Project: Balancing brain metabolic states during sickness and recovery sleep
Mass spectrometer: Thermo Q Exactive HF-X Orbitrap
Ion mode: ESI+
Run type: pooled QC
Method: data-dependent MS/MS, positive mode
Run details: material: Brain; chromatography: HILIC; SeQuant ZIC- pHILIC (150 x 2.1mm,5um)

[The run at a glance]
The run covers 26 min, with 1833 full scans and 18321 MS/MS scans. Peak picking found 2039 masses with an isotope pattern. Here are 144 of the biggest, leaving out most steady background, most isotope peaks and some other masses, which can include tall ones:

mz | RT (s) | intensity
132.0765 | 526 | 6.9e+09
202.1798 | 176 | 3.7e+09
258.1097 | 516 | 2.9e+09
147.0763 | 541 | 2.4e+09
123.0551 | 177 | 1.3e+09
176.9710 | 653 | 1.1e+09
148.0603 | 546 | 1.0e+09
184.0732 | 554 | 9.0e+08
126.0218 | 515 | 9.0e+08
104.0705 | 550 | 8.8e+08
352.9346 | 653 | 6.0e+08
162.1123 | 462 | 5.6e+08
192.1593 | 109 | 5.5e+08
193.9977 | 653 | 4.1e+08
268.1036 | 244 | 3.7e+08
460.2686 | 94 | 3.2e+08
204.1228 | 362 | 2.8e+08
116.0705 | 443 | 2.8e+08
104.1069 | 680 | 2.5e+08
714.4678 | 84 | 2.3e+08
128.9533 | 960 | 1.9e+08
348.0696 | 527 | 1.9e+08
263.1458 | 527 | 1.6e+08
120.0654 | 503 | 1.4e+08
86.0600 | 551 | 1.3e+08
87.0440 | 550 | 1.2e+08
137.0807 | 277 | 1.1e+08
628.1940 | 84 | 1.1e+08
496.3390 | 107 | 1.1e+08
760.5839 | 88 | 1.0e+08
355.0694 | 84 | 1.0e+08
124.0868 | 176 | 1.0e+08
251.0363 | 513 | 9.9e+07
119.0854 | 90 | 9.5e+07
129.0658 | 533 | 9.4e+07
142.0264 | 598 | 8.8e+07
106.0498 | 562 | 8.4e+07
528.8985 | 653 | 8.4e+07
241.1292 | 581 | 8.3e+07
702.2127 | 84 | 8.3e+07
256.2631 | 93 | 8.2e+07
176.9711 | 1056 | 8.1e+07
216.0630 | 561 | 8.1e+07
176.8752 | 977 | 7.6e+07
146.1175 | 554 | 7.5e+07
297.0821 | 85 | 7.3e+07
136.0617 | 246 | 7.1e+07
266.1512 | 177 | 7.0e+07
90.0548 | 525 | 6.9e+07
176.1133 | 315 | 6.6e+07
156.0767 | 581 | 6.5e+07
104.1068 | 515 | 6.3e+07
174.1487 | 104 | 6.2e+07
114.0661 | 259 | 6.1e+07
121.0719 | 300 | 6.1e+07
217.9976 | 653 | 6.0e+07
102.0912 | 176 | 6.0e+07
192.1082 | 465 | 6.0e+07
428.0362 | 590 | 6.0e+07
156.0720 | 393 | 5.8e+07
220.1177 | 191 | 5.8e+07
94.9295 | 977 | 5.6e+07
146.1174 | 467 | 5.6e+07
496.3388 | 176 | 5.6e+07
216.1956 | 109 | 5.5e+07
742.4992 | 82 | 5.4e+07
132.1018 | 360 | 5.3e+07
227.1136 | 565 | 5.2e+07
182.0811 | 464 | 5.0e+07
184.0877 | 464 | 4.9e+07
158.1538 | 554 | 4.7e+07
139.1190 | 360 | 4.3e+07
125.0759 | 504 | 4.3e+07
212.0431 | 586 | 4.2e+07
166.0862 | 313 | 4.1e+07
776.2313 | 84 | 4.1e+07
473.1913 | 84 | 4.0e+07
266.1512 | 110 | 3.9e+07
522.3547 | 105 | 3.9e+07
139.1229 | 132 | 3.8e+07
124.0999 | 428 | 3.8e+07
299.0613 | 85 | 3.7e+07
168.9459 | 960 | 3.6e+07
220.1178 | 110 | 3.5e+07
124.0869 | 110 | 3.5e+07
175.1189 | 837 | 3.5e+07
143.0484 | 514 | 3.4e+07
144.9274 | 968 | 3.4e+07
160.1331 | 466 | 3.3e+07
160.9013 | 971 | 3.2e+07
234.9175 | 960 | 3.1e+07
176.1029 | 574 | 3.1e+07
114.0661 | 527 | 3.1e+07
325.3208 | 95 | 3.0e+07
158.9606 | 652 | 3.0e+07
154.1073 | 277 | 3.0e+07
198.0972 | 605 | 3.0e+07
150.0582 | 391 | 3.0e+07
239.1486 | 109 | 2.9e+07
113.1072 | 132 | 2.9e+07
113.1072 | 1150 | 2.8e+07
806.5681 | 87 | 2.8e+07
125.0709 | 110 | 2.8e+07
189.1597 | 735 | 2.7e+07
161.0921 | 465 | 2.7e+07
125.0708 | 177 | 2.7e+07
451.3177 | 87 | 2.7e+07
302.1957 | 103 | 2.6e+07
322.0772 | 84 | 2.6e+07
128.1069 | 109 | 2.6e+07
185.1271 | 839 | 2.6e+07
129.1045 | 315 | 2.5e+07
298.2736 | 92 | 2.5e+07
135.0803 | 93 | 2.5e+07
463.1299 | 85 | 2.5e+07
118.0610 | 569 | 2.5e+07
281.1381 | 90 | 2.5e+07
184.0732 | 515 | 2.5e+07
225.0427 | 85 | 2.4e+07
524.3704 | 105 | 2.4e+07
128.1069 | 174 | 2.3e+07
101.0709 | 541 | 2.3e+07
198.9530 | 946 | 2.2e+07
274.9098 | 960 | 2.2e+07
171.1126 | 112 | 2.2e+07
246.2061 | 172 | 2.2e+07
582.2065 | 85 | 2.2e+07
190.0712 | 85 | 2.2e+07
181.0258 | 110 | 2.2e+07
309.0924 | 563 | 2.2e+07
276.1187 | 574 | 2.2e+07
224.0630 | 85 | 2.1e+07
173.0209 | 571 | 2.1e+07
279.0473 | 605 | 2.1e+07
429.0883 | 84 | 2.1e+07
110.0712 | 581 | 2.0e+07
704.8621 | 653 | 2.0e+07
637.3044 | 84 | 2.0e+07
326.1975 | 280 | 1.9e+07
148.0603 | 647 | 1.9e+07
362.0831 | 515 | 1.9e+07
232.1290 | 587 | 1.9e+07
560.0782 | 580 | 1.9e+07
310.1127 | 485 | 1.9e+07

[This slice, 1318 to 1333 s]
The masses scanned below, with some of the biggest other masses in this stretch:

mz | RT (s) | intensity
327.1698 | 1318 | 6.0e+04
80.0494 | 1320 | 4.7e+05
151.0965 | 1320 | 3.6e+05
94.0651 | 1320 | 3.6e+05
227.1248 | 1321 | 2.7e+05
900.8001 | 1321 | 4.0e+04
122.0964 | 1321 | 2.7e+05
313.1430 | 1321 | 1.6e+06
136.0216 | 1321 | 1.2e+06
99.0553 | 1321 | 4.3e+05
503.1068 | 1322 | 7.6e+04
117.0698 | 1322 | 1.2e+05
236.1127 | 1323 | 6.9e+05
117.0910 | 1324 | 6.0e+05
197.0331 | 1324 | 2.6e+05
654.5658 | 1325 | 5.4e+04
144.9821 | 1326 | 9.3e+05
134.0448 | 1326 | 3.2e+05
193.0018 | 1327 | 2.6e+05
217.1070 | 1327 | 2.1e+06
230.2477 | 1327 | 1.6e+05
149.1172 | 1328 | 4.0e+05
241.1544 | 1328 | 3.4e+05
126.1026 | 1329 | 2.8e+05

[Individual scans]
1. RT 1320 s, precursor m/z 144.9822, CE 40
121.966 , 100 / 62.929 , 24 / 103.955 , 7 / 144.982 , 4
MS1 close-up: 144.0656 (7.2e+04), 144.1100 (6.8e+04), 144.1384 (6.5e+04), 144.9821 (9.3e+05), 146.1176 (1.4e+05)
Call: Likely inorganic or metal-containing ion.

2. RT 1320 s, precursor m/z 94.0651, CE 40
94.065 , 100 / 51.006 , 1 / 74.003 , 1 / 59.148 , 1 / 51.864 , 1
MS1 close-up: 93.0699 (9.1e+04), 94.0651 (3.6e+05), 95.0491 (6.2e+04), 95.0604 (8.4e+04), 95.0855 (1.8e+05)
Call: Tentative composition C6H8N+. This ion alone may not settle the call.

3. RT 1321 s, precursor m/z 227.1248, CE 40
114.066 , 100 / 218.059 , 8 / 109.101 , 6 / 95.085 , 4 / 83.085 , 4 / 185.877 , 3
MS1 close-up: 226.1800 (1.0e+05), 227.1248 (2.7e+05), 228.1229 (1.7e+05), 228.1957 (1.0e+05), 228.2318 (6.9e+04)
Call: Possibly a dimer of the ion at 114.066. Small ions: 114.066 C4H8N3O+. Candidate ion formulas, none certain: C8H15N6O2+, score 0.34.

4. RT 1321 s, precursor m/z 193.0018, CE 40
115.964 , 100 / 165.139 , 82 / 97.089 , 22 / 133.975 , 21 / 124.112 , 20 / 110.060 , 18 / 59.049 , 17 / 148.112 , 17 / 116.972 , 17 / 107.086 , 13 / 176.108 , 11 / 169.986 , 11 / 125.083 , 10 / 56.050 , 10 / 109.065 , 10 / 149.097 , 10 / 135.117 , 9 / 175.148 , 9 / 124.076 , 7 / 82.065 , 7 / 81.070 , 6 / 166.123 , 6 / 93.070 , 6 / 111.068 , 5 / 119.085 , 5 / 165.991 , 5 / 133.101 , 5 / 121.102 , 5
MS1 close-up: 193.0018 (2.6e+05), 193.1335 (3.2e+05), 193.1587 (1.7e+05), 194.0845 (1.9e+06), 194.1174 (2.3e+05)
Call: Small ions: 56.050 C3H6N+. The spectrum may be mixed.

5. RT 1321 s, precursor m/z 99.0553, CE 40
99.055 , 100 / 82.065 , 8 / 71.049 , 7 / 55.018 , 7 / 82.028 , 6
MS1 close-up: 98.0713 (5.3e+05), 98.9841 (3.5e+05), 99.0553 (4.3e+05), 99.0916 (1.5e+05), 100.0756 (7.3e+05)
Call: The ion is C4H7N2O+. The spectrum may be mixed.

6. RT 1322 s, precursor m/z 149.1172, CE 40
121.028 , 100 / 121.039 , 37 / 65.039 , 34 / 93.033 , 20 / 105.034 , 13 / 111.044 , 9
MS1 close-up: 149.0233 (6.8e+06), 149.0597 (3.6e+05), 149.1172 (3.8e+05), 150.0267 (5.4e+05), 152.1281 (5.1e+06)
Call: Tentative composition C7H17O3+. The spectrum may be mixed.

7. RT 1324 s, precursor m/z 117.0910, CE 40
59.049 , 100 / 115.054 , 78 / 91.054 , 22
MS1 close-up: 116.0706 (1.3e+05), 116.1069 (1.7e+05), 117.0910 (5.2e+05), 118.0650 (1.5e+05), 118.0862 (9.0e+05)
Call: The ion is C6H13O2+.

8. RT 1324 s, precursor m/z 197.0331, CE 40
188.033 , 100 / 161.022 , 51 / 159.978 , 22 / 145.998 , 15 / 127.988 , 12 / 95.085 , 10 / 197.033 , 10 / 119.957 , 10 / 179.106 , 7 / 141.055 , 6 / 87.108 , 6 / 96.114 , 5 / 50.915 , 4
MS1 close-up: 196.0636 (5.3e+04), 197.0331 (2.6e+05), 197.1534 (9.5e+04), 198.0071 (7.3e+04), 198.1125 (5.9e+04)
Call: Unassigned.

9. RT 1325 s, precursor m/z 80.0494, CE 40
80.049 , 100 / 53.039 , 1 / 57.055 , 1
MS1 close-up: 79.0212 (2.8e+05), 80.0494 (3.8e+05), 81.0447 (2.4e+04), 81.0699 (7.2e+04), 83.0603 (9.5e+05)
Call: The ion is C5H6N+. This scan alone may not settle the call.
Fragment ions: 53.039 = C4H5+ (HCN lost) | 80.049 = precursor

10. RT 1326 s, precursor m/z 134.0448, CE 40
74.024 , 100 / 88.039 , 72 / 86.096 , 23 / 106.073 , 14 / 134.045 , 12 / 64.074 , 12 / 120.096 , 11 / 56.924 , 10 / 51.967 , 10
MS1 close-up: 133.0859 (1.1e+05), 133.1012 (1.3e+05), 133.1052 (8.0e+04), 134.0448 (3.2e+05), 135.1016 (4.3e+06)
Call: [M+H]+ of C4H7NO4, probably Aspartic acid, NC(CC(=O)O)C(=O)O. Likely class: Carboxylic acids and derivatives. This scan alone may not settle the call.
Fragment ions: 74.024 = C2H4NO2+ (C2H4O2 lost) | 88.039 = C3H6NO2+ (CH2O2 lost) | 134.045 = precursor
Ranked candidates for C4H7NO4 [M+H]+: Aspartic acid, NC(CC(=O)O)C(=O)O (0.90) | not listed (0.10)

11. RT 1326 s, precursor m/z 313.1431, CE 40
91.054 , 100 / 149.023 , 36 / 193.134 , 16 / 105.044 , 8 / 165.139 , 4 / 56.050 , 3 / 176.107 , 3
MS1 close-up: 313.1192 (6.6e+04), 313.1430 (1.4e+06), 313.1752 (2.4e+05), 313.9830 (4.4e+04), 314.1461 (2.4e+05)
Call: Small ions: 105.044 C6H5N2+, 91.054 C7H7+. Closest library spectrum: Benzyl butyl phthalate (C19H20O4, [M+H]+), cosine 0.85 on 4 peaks; too weak to name it.

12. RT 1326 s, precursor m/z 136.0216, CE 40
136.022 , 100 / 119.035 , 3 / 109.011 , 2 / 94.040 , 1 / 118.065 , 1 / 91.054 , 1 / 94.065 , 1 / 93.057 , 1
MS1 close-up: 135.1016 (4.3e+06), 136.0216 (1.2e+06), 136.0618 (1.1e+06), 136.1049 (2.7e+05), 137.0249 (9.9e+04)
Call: Tentative composition C7H6NS+. The spectrum may be mixed.

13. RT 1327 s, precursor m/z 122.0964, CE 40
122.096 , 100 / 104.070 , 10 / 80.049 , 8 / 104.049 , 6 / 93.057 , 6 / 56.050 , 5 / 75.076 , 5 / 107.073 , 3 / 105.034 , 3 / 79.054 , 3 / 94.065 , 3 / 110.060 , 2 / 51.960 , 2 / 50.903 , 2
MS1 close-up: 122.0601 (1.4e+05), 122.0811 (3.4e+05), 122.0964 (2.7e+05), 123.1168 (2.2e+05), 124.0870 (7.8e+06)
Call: Ion C8H12N+, likely [M+H]+ of C8H11N; structure open. The spectrum may be mixed.

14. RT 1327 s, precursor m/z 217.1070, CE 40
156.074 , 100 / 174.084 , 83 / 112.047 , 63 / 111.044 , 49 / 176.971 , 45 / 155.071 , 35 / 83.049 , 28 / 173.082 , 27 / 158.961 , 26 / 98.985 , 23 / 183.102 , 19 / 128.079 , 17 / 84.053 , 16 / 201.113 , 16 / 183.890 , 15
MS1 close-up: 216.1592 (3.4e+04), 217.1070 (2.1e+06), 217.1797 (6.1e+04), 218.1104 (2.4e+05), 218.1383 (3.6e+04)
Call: The ion is C10H17O5+. This ion alone may not settle the call. Much of the strong signal is not assigned to this ion.

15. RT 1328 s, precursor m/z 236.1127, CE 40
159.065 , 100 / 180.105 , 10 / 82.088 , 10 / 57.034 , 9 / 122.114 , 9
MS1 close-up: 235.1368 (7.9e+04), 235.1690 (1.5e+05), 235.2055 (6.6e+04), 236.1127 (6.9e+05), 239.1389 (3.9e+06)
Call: Tentatively triacetin, CC(=O)OCC(COC(C)=O)OC(C)=O or a related isomer (C9H14O6, [M+NH4]+).
Fragment ions: 57.034 = C3H5O+ | 159.065 = C7H11O4+ (C2H7NO2 lost)
Ranked candidates for C9H14O6 [M+NH4]+: triacetin, CC(=O)OCC(COC(C)=O)OC(C)=O (0.48) | not listed (0.52)

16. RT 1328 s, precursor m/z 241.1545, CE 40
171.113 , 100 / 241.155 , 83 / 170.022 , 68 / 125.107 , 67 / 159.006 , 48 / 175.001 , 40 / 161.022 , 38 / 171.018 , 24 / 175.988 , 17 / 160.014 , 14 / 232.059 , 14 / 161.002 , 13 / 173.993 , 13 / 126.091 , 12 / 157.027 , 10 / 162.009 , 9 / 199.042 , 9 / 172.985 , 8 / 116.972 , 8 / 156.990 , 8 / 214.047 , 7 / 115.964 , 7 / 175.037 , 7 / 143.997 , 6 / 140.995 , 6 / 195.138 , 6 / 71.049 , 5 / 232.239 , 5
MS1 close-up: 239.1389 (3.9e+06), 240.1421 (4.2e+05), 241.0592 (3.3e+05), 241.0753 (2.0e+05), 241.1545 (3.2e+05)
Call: Tentative composition C12H21N2O3+. The spectrum may be mixed.

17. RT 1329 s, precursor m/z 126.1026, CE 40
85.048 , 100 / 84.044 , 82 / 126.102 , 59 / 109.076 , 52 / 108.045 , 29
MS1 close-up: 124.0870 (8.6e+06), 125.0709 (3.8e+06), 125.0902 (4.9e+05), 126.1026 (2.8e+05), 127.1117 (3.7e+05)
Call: Ion C6H12N3+, likely [M+H]+ of C6H11N3; structure open. The spectrum may be mixed.

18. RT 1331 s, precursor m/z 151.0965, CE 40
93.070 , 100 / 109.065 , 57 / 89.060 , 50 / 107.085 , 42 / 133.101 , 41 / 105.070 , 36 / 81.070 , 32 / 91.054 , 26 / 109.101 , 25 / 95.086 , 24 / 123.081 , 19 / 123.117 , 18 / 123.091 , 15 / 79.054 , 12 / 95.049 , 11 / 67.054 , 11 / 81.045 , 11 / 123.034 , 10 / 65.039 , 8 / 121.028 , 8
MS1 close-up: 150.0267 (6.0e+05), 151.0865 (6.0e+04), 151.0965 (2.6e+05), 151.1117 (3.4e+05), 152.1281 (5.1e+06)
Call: The ion is C6H15O4+. Much of the strong signal is not assigned to this ion. The spectrum may be mixed.

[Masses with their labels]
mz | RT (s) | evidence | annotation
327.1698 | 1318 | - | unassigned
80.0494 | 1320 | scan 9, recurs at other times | probably C5H6N+ (perhaps background, or a peak's tail)
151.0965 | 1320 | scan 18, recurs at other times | probably C6H15O4+ (the spectrum may be mixed) (perhaps background, or a peak's tail)
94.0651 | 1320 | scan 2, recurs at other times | tentatively C6H8N+ (perhaps background, or a peak's tail)
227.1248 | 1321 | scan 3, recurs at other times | unassigned (perhaps background, or a peak's tail)
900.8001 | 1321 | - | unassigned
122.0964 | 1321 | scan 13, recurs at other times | probably C8H11N [M+H]+ (the spectrum may be mixed) (perhaps background, or a peak's tail)
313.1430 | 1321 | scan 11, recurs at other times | unassigned (perhaps background, or a peak's tail)
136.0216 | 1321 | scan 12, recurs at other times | tentatively C7H6NS+ (the spectrum may be mixed) (perhaps background, or a peak's tail)
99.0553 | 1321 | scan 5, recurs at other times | probably C4H7N2O+ (the spectrum may be mixed) (perhaps background, or a peak's tail)
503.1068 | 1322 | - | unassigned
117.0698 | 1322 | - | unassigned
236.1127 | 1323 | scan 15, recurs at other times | tentatively triacetin or an isomer, C9H14O6 [M+NH4]+ (perhaps background, or a peak's tail)
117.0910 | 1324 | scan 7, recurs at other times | probably C6H13O2+ (perhaps background, or a peak's tail)
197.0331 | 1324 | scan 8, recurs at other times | unassigned (perhaps background, or a peak's tail)
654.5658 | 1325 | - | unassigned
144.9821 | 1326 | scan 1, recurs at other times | probably an inorganic or metal-containing ion (perhaps background, or a peak's tail)
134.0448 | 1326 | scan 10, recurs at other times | likely Aspartic acid, C4H7NO4 [M+H]+ (perhaps background, or a peak's tail)
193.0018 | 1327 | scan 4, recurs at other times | unassigned (perhaps background, or a peak's tail)
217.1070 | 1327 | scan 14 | probably C10H17O5+ (the spectrum may be mixed)
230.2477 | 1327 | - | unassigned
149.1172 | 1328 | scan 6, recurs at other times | tentatively C7H17O3+ (the spectrum may be mixed) (perhaps background, or a peak's tail)
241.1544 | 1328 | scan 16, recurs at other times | tentatively C12H21N2O3+ (the spectrum may be mixed) (perhaps background, or a peak's tail)
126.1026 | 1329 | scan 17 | probably C6H11N3 [M+H]+ (the spectrum may be mixed)